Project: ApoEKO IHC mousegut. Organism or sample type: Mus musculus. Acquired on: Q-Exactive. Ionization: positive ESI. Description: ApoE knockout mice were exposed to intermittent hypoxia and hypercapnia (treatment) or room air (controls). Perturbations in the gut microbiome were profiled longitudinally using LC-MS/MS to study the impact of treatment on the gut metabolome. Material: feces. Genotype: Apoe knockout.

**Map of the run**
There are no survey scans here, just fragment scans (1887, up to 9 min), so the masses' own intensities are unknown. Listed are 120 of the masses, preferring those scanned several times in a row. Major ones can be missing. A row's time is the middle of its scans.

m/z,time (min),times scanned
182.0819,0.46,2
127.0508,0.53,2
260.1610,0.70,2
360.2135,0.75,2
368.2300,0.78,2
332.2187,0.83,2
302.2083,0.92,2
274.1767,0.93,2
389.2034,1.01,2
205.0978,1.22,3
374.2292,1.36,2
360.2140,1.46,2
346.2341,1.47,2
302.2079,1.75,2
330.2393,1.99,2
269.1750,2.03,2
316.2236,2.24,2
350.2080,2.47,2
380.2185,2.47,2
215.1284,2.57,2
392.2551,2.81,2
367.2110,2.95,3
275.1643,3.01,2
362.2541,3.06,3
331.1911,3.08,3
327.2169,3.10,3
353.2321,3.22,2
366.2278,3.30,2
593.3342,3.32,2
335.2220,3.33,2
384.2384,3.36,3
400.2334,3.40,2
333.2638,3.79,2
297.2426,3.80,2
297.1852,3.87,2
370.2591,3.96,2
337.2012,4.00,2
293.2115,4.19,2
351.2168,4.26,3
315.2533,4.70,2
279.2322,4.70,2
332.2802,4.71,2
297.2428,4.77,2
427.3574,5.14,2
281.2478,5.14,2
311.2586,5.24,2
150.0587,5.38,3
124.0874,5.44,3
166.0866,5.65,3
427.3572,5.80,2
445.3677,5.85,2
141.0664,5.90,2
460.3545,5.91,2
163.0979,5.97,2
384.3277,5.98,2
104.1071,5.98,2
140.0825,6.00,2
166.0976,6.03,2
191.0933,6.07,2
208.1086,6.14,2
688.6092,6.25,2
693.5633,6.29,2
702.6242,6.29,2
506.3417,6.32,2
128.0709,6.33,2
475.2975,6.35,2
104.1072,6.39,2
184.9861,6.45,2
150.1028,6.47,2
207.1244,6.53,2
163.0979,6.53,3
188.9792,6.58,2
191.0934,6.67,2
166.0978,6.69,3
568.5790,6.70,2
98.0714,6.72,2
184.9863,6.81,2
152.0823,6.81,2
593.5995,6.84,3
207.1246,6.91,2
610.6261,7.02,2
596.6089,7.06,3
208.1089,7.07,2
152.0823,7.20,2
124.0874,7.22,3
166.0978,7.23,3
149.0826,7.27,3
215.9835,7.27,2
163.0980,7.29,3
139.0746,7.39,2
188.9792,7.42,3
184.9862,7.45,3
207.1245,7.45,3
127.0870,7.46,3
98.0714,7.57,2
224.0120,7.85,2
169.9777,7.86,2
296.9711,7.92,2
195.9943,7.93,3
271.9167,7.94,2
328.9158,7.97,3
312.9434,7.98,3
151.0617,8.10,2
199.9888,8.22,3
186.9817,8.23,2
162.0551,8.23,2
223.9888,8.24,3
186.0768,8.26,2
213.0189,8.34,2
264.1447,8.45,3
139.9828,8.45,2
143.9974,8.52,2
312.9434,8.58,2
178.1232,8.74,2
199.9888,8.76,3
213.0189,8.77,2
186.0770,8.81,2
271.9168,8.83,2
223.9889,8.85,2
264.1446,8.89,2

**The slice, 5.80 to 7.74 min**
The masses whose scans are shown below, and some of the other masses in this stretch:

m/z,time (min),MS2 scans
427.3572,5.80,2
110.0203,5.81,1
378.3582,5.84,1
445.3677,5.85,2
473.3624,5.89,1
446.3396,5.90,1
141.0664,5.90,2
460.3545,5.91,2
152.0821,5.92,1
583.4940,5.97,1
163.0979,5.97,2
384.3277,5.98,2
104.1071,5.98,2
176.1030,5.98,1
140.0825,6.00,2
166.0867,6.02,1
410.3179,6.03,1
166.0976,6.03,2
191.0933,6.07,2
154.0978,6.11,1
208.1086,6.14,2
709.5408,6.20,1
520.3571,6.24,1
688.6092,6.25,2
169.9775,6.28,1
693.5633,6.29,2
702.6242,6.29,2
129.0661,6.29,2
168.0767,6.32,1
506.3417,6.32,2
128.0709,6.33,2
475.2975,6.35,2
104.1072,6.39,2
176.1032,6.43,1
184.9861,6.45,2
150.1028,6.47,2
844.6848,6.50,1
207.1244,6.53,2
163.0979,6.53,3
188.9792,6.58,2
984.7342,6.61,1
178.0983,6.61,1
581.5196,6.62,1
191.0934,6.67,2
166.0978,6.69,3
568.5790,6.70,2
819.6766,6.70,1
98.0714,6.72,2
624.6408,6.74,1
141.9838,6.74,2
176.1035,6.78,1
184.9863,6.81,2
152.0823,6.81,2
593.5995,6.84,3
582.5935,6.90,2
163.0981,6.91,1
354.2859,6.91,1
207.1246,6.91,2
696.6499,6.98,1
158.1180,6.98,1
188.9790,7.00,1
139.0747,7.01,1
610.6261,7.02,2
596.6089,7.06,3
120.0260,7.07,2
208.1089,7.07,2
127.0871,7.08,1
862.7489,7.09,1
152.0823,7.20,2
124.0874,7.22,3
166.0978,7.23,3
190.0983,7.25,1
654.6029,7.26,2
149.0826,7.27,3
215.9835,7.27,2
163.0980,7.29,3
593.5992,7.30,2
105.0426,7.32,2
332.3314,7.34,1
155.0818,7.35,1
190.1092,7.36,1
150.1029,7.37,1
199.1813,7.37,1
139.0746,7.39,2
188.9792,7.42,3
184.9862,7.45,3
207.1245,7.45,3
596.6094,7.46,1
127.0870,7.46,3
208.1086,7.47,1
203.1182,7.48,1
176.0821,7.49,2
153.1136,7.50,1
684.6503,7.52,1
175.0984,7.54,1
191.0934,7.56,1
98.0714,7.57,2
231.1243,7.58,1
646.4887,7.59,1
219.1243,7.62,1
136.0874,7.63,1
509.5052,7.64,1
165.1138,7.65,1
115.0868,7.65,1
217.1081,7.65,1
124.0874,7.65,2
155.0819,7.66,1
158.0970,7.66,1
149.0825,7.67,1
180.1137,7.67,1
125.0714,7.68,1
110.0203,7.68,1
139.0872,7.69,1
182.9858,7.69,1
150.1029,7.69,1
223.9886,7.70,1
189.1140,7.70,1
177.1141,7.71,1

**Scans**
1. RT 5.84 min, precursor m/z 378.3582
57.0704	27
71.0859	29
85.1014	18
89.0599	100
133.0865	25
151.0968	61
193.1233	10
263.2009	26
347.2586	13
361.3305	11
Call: Ion C21H48NO4+, likely [M+NH4]+ of C21H44O4; structure open. Class: Organooxygen compounds.
Ranked candidates for C21H44O4 [M+NH4]+:
  2-[2-(2-pentadecoxyethoxy)ethoxy]ethanol, CCCCCCCCCCCCCCCOCCOCCOCCO: 48%
  none of these: 52%
Fragment ions:
  m/z 57.0704 C4H9+
  m/z 71.0859 C5H11+
  m/z 85.1014 C6H13+
  m/z 151.0968 C6H15O4+
  m/z 361.3305 C21H45O4+ (loss of NH3)

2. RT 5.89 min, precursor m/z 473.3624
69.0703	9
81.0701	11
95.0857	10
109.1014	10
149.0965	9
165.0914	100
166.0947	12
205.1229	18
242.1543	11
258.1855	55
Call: Small ions: 149.0965 C10H13O+, 109.1014 C8H13+, 95.0857 C7H11+, 81.0701 C6H9+, 69.0703 C5H9+. Formula: undetermined. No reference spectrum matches.

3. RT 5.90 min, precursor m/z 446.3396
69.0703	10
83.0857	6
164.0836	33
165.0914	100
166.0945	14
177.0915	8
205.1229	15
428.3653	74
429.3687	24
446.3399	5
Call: Small ions: 83.0857 C6H11+, 69.0703 C5H9+. Formula: undetermined. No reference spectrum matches.

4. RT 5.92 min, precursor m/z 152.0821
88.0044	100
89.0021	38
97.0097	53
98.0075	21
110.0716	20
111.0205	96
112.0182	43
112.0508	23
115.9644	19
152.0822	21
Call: Tentative composition C7H10N3O+. The call may need more than this one scan. Some main peaks are unassigned, so the spectrum may be mixed.

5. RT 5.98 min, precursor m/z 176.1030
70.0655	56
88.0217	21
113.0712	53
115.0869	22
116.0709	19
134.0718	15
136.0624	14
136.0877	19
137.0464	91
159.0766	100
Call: [M+H]+ of C6H13N3O3; best candidate, uncertain: Citrulline, NC(=O)NCCCC(N)C(=O)O. Class: Carboxylic acids and derivatives.
Ranked candidates for C6H13N3O3 [M+H]+:
  Citrulline, NC(=O)NCCCC(N)C(=O)O: 58%
  none of these: 42%
Fragment ions:
  m/z 70.0655 C4H8N+ (loss of C2H6N2O3)
  m/z 113.0712 C5H9N2O+ (loss of CH5NO2)
  m/z 115.0869 C5H11N2O+ (loss of CH3NO2)
  m/z 116.0709 C5H10NO2+ (loss of CH4N2O)
  m/z 159.0766 C6H11N2O3+ (loss of NH3)

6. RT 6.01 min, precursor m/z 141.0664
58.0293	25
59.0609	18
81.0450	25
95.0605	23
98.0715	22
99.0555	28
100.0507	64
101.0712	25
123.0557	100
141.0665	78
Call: Ion C6H9N2O2+, likely [M+H]+ of C6H8N2O2; structure open.
Ranked candidates for C6H8N2O2 [M+H]+:
  imidazole propionate, O=C(O)CCc1c[nH]cn1: 11%
  none of these: 89%
Fragment ions:
  m/z 58.0293 C2H4NO+ (loss of C4H5NO)
  m/z 59.0609 C2H7N2+ (loss of C4H2O2)
  m/z 81.0450 C4H5N2+ (loss of C2H4O2)
  m/z 95.0605 C5H7N2+ (loss of CH2O2)
  m/z 99.0555 C4H7N2O+ (loss of C2H2O)
  m/z 123.0557 C6H7N2O+ (loss of H2O)
  m/z 141.0665 precursor

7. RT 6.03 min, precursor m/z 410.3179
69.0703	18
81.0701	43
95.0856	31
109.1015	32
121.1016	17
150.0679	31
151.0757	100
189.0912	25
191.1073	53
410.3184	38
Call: Small ions: 121.1016 C9H13+, 109.1015 C8H13+, 95.0856 C7H11+, 81.0701 C6H9+, 69.0703 C5H9+. Formula: undetermined. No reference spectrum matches.

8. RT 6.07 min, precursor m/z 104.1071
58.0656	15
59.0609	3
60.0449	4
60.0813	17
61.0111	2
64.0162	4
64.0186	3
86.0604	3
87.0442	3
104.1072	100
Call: [M]+ of C5H14NO; best candidate, uncertain: Choline, C[N+](C)(C)CCO. Class: Organonitrogen compounds.
Ranked candidates for C5H14NO [M]+:
  Choline, C[N+](C)(C)CCO: 64%
  none of these: 36%
Fragment ions:
  m/z 58.0656 C3H8N+ (loss of C2H6O)
  m/z 60.0449 C2H6NO+ (loss of C3H8)
  m/z 60.0813 C3H10N+ (loss of C2H4O)
  m/z 104.1072 precursor

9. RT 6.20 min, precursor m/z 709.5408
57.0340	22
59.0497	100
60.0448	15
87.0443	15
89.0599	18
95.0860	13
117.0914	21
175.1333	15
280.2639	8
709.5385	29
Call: Ion C40H78KO7+, likely [M+K]+ of C40H78O7; structure open. This ion alone may not settle the call.
Fragment ions:
  m/z 57.0340 C3H5O+
  m/z 59.0497 C3H7O+
  m/z 87.0443 C4H7O2+
  m/z 95.0860 C7H11+
  m/z 117.0914 C6H13O2+
  m/z 175.1333 C9H19O3+
  m/z 709.5385 precursor

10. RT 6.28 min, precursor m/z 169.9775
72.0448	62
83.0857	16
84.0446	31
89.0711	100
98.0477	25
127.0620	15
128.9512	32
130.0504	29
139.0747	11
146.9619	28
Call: Formula: undetermined. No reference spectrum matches.

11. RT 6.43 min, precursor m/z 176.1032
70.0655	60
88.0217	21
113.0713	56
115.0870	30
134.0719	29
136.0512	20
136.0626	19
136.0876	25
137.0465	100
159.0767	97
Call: Ion formula C6H14N3O3+; adduct and structure open.

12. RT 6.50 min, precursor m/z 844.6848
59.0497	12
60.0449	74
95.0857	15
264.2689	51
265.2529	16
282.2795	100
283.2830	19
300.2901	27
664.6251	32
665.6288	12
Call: Ion C48H94NO10+, likely [M+H]+ of C48H93NO10; structure open. Class: Sphingolipids.
Fragment ions:
  m/z 59.0497 C3H7O+
  m/z 60.0449 C2H6NO+
  m/z 95.0857 C7H11+
  m/z 264.2689 C18H34N+
  m/z 265.2529 C18H33O+
  m/z 282.2795 C18H36NO+
  m/z 300.2901 C18H38NO2+
  m/z 664.6251 C42H82NO4+ (loss of C6H12O6)

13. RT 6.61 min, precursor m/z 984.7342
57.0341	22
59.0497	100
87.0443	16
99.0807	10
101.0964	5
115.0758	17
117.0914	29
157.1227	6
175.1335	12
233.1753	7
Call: Small ions: 117.0914 C6H13O2+, 115.0758 C6H11O2+, 101.0964 C6H13O+, 99.0807 C6H11O+, 87.0443 C4H7O2+, 59.0497 C3H7O+, 57.0341 C3H5O+. Formula: undetermined. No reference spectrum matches.

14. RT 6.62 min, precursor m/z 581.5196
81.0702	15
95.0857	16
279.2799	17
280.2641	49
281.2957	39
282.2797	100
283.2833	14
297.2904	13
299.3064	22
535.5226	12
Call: Small ions: 95.0857 C7H11+, 81.0702 C6H9+. Formula: undetermined. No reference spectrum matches.

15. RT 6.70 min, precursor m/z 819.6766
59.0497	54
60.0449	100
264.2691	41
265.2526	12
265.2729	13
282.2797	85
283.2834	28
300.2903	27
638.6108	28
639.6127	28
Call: A weak lead: HexCer 40:0;O4, C46H91NO10, [M+H]+. What was isolated is the M+1 isotope of that ion.

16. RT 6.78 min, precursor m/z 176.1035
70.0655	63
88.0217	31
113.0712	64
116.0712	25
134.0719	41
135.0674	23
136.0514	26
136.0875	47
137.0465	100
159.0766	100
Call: Ion formula C6H14N3O3+; adduct and structure open.

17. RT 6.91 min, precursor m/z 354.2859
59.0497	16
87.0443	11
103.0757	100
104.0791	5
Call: Ion C17H40NO6+, likely [M+NH4]+ of C17H36O6; structure open. Class: Organooxygen compounds.
Ranked candidates for C17H36O6 [M+NH4]+:
  CCCCOCCOCCOCOCCOCCOCCCC: 42%
  none of these: 58%
Fragment ions:
  m/z 59.0497 C3H7O+
  m/z 87.0443 C4H7O2+
  m/z 103.0757 C5H11O2+

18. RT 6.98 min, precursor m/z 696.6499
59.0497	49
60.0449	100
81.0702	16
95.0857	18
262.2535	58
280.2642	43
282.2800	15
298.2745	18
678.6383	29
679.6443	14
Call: Ion formula C43H86NO5+; adduct and structure open. Class: Sphingolipids.
Fragment ions:
  m/z 59.0497 C3H7O+
  m/z 60.0449 C2H6NO+
  m/z 81.0702 C6H9+
  m/z 95.0857 C7H11+
  m/z 262.2535 C18H32N+
  m/z 280.2642 C18H34NO+
  m/z 282.2800 C18H36NO+
  m/z 298.2745 C18H36NO2+
  m/z 678.6383 C43H84NO4+ (loss of H2O)

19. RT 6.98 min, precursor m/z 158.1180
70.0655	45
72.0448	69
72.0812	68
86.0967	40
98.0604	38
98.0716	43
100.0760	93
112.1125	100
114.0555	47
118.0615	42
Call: Ion C8H16NO2+, likely [M+H]+ of C8H15NO2; structure open.
Fragment ions:
  m/z 70.0655 C4H8N+ (loss of C4H8O2)
  m/z 72.0448 C3H6NO+ (loss of C5H10O)
  m/z 72.0812 C4H10N+ (loss of C4H6O2)
  m/z 86.0967 C5H12N+ (loss of C3H4O2)
  m/z 98.0604 C5H8NO+ (loss of C3H8O)
  m/z 100.0760 C5H10NO+ (loss of C3H6O)
  m/z 112.1125 C7H14N+ (loss of CH2O2)
  m/z 114.0555 C5H8NO2+ (loss of C3H8)

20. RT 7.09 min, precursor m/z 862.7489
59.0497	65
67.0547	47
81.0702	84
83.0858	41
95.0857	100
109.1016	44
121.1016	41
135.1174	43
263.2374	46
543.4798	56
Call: Tentative composition C53H100NO7+.
Fragment ions:
  m/z 59.0497 C3H7O+
  m/z 67.0547 C5H7+
  m/z 81.0702 C6H9+
  m/z 83.0858 C6H11+
  m/z 95.0857 C7H11+
  m/z 109.1016 C8H13+
  m/z 121.1016 C9H13+
  m/z 135.1174 C10H15+
  m/z 263.2374 C18H31O+
  m/z 543.4798 C36H63O3+

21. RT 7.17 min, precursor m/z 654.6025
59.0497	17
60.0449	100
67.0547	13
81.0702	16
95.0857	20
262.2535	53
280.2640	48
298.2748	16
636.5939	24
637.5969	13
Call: Ion formula C40H80NO5+; adduct and structure open. Class: Sphingolipids.
Fragment ions:
  m/z 59.0497 C3H7O+
  m/z 60.0449 C2H6NO+
  m/z 67.0547 C5H7+
  m/z 81.0702 C6H9+
  m/z 95.0857 C7H11+
  m/z 262.2535 C18H32N+
  m/z 280.2640 C18H34NO+
  m/z 298.2748 C18H36NO2+
  m/z 636.5939 C40H78NO4+ (loss of H2O)

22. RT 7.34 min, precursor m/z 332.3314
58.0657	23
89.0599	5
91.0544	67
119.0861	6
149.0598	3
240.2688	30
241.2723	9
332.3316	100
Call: Benzyl-dimethyl-tetradecylammonium, CCCCCCCCCCCCCC[N+](C)(C)Cc1ccccc1 or a close isomer (C23H42N, [M]+). Class: Benzene and substituted derivatives.
Fragment ions:
  m/z 58.0657 C3H8N+
  m/z 91.0544 C7H7+
  m/z 119.0861 C9H11+
  m/z 240.2688 C16H34N+ (loss of C7H8)
  m/z 332.3316 precursor

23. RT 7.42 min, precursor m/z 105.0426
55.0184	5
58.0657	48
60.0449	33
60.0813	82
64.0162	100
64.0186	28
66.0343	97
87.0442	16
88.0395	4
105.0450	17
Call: Ion formula C4H6N2Na+; adduct and structure open. This ion alone may not settle the call.
Fragment ions:
  m/z 64.0162 C2H3NNa+ (loss of C2H3N)
  m/z 64.0186 C4H2N+
  m/z 66.0343 C4H4N+ (loss of H2NNa)

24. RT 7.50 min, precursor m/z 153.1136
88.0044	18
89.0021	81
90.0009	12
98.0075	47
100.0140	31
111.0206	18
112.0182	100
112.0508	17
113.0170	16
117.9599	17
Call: Tentative composition C7H13N4+. Some main peaks are unassigned, so the spectrum may be mixed.

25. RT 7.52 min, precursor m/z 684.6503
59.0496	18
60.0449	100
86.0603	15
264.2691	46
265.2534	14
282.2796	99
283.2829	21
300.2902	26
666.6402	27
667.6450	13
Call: Ion C42H86NO5+, likely [M+H]+ of C42H85NO5; structure open. Class: Sphingolipids.
Fragment ions:
  m/z 59.0496 C3H7O+
  m/z 60.0449 C2H6NO+
  m/z 86.0603 C4H8NO+
  m/z 264.2691 C18H34N+
  m/z 265.2534 C18H33O+
  m/z 282.2796 C18H36NO+
  m/z 300.2902 C18H38NO2+
  m/z 666.6402 C42H84NO4+ (loss of H2O)

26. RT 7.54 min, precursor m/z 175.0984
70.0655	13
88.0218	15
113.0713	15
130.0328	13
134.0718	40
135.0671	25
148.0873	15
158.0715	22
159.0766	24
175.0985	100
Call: Ion formula C9H11N4+; adduct and structure open.
Fragment ions:
  m/z 70.0655 C4H8N+ (loss of C5H3N3)
  m/z 134.0718 C7H8N3+ (loss of C2H3N)
  m/z 135.0671 C6H7N4+ (loss of C3H4)
  m/z 148.0873 C8H10N3+ (loss of HCN)
  m/z 158.0715 C9H8N3+ (loss of NH3)
  m/z 175.0985 precursor

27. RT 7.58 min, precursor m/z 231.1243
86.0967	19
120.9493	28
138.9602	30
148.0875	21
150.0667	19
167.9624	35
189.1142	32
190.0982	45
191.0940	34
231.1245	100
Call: Ion formula C12H15N4O+; adduct and structure open. This ion alone may not settle the call.
Fragment ions:
  m/z 148.0875 C8H10N3+ (loss of C4H5NO)
  m/z 150.0667 C7H8N3O+ (loss of C5H7N)
  m/z 189.1142 C10H13N4+ (loss of C2H2O)
  m/z 190.0982 C10H12N3O+ (loss of C2H3N)
  m/z 191.0940 C9H11N4O+ (loss of C3H4)
  m/z 231.1245 precursor

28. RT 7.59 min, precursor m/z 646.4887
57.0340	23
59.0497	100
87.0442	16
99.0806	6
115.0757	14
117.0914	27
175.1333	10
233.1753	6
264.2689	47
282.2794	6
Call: Candidate ion formulas, none certain: C35H68NO9+, score 0.55. Assuming C35H68NO9+: fragments: 282.2794 C18H36NO+, 264.2689 C18H34N+, 233.1753 C12H25O4+, 175.1333 C9H19O3+, 117.0914 C6H13O2+, 115.0757 C6H11O2+, 99.0806 C6H11O+, 87.0442 C4H7O2+, 59.0497 C3H7O+, 57.0340 C3H5O+. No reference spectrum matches.

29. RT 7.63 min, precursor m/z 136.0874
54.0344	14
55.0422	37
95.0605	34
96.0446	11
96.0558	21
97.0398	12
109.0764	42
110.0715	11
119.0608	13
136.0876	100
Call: Ion formula C7H10N3+; adduct and structure open.
Fragment ions:
  m/z 54.0344 C3H4N+ (loss of C4H6N2)
  m/z 95.0605 C5H7N2+ (loss of C2H3N)
  m/z 96.0558 C4H6N3+ (loss of C3H4)
  m/z 109.0764 C6H9N2+ (loss of HCN)
  m/z 110.0715 C5H8N3+ (loss of C2H2)
  m/z 119.0608 C7H7N2+ (loss of NH3)
  m/z 136.0876 precursor

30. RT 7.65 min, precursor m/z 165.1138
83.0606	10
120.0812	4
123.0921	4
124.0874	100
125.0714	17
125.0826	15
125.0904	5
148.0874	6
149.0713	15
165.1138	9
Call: Ion formula C8H13N4+; adduct and structure open.
Fragment ions:
  m/z 83.0606 C4H7N2+ (loss of C4H6N2)
  m/z 124.0874 C6H10N3+ (loss of C2H3N)
  m/z 125.0826 C5H9N4+ (loss of C3H4)
  m/z 148.0874 C8H10N3+ (loss of NH3)
  m/z 165.1138 precursor

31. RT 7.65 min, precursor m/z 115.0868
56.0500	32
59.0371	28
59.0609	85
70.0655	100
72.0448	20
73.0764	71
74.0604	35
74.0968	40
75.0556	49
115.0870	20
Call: Ion formula C5H11N2O+; adduct and structure open.
Fragment ions:
  m/z 56.0500 C3H6N+ (loss of C2H5NO)
  m/z 59.0609 C2H7N2+ (loss of C3H4O)
  m/z 70.0655 C4H8N+ (loss of CH3NO)
  m/z 72.0448 C3H6NO+ (loss of C2H5N)
  m/z 73.0764 C3H9N2+ (loss of C2H2O)
  m/z 74.0604 C3H8NO+ (loss of C2H3N)
  m/z 75.0556 C2H7N2O+ (loss of C3H4)
  m/z 115.0870 precursor

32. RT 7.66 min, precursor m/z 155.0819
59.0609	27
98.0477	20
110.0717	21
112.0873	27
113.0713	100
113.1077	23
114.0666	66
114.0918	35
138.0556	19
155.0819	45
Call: Ion C7H11N2O2+, likely [M+H]+ of C7H10N2O2; structure open.
Fragment ions:
  m/z 59.0609 C2H7N2+ (loss of C5H4O2)
  m/z 113.0713 C5H9N2O+ (loss of C2H2O)
  m/z 138.0556 C7H8NO2+ (loss of NH3)
  m/z 155.0819 precursor

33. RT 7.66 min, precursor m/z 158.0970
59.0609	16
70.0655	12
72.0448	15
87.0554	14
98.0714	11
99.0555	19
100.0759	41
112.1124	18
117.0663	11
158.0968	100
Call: Formula: undetermined. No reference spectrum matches.

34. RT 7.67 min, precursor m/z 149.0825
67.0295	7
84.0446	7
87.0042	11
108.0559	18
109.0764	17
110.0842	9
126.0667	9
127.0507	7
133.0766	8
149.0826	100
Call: Tentative composition C7H9N4+.

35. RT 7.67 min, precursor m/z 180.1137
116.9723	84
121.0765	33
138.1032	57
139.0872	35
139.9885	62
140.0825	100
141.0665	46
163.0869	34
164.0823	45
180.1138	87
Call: Ion formula C9H14N3O+; adduct and structure open. This scan alone may not settle the call.
Fragment ions:
  m/z 121.0765 C7H9N2+ (loss of C2H5NO)
  m/z 138.1032 C7H12N3+ (loss of C2H2O)
  m/z 139.0872 C7H11N2O+ (loss of C2H3N)
  m/z 140.0825 C6H10N3O+ (loss of C3H4)
  m/z 163.0869 C9H11N2O+ (loss of NH3)
  m/z 164.0823 C8H10N3O+ (loss of CH4)
  m/z 180.1138 precursor

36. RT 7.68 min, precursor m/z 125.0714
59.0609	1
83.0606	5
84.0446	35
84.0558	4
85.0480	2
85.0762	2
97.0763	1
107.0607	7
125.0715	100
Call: Ion formula C6H9N2O+; adduct and structure open. Class: Diazines.
Fragment ions:
  m/z 59.0609 C2H7N2+ (loss of C4H2O)
  m/z 83.0606 C4H7N2+ (loss of C2H2O)
  m/z 84.0446 C4H6NO+ (loss of C2H3N)
  m/z 107.0607 C6H7N2+ (loss of H2O)
  m/z 125.0715 precursor

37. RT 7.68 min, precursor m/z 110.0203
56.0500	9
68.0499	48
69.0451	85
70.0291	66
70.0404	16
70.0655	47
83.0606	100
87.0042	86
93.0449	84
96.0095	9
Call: Small ions: 70.0291 C3H4NO+. Formula: undetermined. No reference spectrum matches.

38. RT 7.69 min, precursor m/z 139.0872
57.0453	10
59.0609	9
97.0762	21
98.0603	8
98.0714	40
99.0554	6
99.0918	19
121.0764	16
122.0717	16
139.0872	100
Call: Ion C7H11N2O+, likely [M+H]+ of C7H10N2O; structure open. This scan alone may not settle the call.
Fragment ions:
  m/z 57.0453 C2H5N2+ (loss of C5H6O)
  m/z 59.0609 C2H7N2+ (loss of C5H4O)
  m/z 97.0762 C5H9N2+ (loss of C2H2O)
  m/z 98.0603 C5H8NO+ (loss of C2H3N)
  m/z 99.0554 C4H7N2O+ (loss of C3H4)
  m/z 121.0764 C7H9N2+ (loss of H2O)
  m/z 139.0872 precursor

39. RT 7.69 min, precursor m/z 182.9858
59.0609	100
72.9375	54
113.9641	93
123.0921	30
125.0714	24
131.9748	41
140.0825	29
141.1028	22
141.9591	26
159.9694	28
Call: Reads as inorganic or metal-containing ion. This scan alone may not settle the call.

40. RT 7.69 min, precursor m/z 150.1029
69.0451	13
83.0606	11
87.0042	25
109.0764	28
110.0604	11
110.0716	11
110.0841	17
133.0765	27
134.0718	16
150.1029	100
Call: Ion formula C8H12N3+; adduct and structure open.
Fragment ions:
  m/z 69.0451 C3H5N2+ (loss of C5H7N)
  m/z 83.0606 C4H7N2+ (loss of C4H5N)
  m/z 109.0764 C6H9N2+ (loss of C2H3N)
  m/z 110.0716 C5H8N3+ (loss of C3H4)
  m/z 133.0765 C8H9N2+ (loss of NH3)
  m/z 134.0718 C7H8N3+ (loss of CH4)
  m/z 150.1029 precursor

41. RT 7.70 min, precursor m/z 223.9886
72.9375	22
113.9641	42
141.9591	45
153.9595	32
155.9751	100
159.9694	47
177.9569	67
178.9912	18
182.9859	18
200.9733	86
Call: Reads as inorganic or metal-containing ion.

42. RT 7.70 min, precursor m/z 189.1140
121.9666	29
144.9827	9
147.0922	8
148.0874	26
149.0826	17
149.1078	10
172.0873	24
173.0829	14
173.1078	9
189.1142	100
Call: Ion formula C10H13N4+; adduct and structure open. This scan alone may not settle the call.
Fragment ions:
  m/z 147.0922 C9H11N2+ (loss of CH2N2)
  m/z 148.0874 C8H10N3+ (loss of C2H3N)
  m/z 149.0826 C7H9N4+ (loss of C3H4)
  m/z 149.1078 C9H13N2+ (loss of CN2)
  m/z 172.0873 C10H10N3+ (loss of NH3)
  m/z 173.0829 C9H9N4+ (loss of CH4)
  m/z 189.1142 precursor

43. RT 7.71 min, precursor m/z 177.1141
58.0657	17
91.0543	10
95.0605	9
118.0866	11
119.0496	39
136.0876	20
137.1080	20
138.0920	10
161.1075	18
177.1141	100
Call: Ion formula C9H13N4+; adduct and structure open.
Fragment ions:
  m/z 58.0657 C3H8N+ (loss of C6H5N3)
  m/z 91.0543 C7H7+ (loss of C2H6N4)
  m/z 95.0605 C5H7N2+ (loss of C4H6N2)
  m/z 136.0876 C7H10N3+ (loss of C2H3N)
  m/z 137.1080 C8H13N2+ (loss of CN2)
  m/z 177.1141 precursor

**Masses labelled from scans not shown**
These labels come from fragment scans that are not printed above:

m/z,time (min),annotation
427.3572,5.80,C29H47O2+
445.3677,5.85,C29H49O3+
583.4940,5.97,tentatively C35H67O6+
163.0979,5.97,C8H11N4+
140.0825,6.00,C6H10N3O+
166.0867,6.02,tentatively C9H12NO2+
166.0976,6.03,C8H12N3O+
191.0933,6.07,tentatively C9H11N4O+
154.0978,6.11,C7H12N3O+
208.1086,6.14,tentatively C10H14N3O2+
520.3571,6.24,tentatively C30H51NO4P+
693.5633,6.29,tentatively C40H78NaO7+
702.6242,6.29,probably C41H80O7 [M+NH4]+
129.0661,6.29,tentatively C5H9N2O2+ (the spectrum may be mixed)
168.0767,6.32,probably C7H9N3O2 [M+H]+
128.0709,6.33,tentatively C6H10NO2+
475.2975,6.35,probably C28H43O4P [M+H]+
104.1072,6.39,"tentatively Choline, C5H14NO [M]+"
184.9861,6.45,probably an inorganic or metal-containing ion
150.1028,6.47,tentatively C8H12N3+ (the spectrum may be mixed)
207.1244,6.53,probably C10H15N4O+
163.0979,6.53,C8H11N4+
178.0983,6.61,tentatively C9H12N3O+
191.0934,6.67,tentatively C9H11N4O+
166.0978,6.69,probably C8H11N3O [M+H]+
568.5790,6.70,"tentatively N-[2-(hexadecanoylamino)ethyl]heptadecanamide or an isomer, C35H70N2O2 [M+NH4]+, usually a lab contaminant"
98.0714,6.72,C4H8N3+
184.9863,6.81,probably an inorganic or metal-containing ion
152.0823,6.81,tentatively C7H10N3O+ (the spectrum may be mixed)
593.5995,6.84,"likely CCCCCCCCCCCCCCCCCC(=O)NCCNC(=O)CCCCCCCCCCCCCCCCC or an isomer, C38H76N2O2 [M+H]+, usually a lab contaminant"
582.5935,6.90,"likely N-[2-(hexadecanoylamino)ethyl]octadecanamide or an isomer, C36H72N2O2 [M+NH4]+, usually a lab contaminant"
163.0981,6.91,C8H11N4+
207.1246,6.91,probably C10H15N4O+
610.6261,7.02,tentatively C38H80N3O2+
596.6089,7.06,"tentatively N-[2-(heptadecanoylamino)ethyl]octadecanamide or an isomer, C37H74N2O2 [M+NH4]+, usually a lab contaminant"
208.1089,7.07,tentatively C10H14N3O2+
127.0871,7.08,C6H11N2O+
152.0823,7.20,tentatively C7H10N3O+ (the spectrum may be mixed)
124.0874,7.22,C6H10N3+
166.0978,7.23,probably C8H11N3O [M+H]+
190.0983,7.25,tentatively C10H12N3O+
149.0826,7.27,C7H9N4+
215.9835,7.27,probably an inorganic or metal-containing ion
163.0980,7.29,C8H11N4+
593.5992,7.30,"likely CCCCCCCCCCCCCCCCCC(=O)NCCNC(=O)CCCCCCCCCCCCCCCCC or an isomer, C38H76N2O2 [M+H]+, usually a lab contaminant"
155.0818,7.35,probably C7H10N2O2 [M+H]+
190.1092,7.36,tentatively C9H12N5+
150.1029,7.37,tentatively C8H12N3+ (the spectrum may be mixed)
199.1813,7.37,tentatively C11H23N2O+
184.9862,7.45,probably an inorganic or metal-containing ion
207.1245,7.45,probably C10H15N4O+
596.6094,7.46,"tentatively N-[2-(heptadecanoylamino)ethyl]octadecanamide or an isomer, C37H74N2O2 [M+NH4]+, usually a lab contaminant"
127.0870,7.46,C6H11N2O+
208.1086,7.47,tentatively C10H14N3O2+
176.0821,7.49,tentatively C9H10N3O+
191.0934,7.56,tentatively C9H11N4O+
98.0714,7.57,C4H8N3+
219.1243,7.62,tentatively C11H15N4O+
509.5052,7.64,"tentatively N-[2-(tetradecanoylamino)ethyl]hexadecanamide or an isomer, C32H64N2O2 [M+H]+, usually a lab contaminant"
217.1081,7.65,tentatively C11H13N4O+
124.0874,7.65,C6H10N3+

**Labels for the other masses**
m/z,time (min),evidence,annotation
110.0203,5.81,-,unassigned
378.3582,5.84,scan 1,probably C21H44O4 [M+NH4]+
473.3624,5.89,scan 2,unassigned
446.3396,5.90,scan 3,unassigned
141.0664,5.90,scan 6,probably C6H8N2O2 [M+H]+
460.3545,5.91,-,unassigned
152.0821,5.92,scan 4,tentatively C7H10N3O+ (the spectrum may be mixed)
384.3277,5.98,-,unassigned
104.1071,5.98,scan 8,"tentatively Choline, C5H14NO [M]+"
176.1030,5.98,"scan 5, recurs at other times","tentatively Citrulline, C6H13N3O3 [M+H]+ (perhaps background, or a peak's tail)"
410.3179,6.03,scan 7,unassigned
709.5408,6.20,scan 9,probably C40H78O7 [M+K]+
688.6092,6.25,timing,probably [M+NH4]+ of the molecule that gives 709.5408 (C40H78O7)
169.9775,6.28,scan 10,unassigned
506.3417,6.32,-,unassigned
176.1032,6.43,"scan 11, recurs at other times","probably C6H14N3O3+ (perhaps background, or a peak's tail)"
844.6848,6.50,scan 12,probably C48H93NO10 [M+H]+
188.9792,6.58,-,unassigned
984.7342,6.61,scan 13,unassigned
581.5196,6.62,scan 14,unassigned
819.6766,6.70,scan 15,perhaps an isotope peak of C46H92NO10+
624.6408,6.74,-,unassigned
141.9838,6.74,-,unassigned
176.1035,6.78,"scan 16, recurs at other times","probably C6H14N3O3+ (perhaps background, or a peak's tail)"
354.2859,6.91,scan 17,probably C17H36O6 [M+NH4]+
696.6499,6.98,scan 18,C43H86NO5+
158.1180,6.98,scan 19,probably C8H15NO2 [M+H]+
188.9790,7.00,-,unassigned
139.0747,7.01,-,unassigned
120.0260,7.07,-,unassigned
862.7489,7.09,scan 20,tentatively C53H100NO7+
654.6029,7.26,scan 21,C40H80NO5+
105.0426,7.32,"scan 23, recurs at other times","probably C4H6N2Na+ (perhaps background, or a peak's tail)"
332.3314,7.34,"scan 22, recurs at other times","Benzyl-dimethyl-tetradecylammonium or an isomer, C23H42N [M]+, usually a lab contaminant (perhaps background, or a peak's tail)"
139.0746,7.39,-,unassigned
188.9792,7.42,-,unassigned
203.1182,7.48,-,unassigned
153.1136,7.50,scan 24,tentatively C7H13N4+ (the spectrum may be mixed)
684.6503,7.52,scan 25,probably C42H85NO5 [M+H]+
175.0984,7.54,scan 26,C9H11N4+
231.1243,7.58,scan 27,probably C12H15N4O+
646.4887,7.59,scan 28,unassigned
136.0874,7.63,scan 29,C7H10N3+
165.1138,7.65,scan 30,C8H13N4+
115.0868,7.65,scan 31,C5H11N2O+
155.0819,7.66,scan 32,probably C7H10N2O2 [M+H]+
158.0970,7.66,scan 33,unassigned
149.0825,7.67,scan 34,tentatively C7H9N4+
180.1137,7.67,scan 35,probably C9H14N3O+
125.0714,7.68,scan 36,C6H9N2O+
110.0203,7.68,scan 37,unassigned
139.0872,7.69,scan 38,probably C7H10N2O [M+H]+
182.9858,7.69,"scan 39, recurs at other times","probably an inorganic or metal-containing ion (perhaps background, or a peak's tail)"
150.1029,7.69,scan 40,C8H12N3+
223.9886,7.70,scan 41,probably an inorganic or metal-containing ion
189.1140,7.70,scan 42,probably C10H13N4+
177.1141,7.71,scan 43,C9H13N4+

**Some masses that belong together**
- At 6.20 min, 2 masses probably come from one molecule, C40H78O7: 709.5408 [M+K]+ and 688.6092 [M+NH4]+.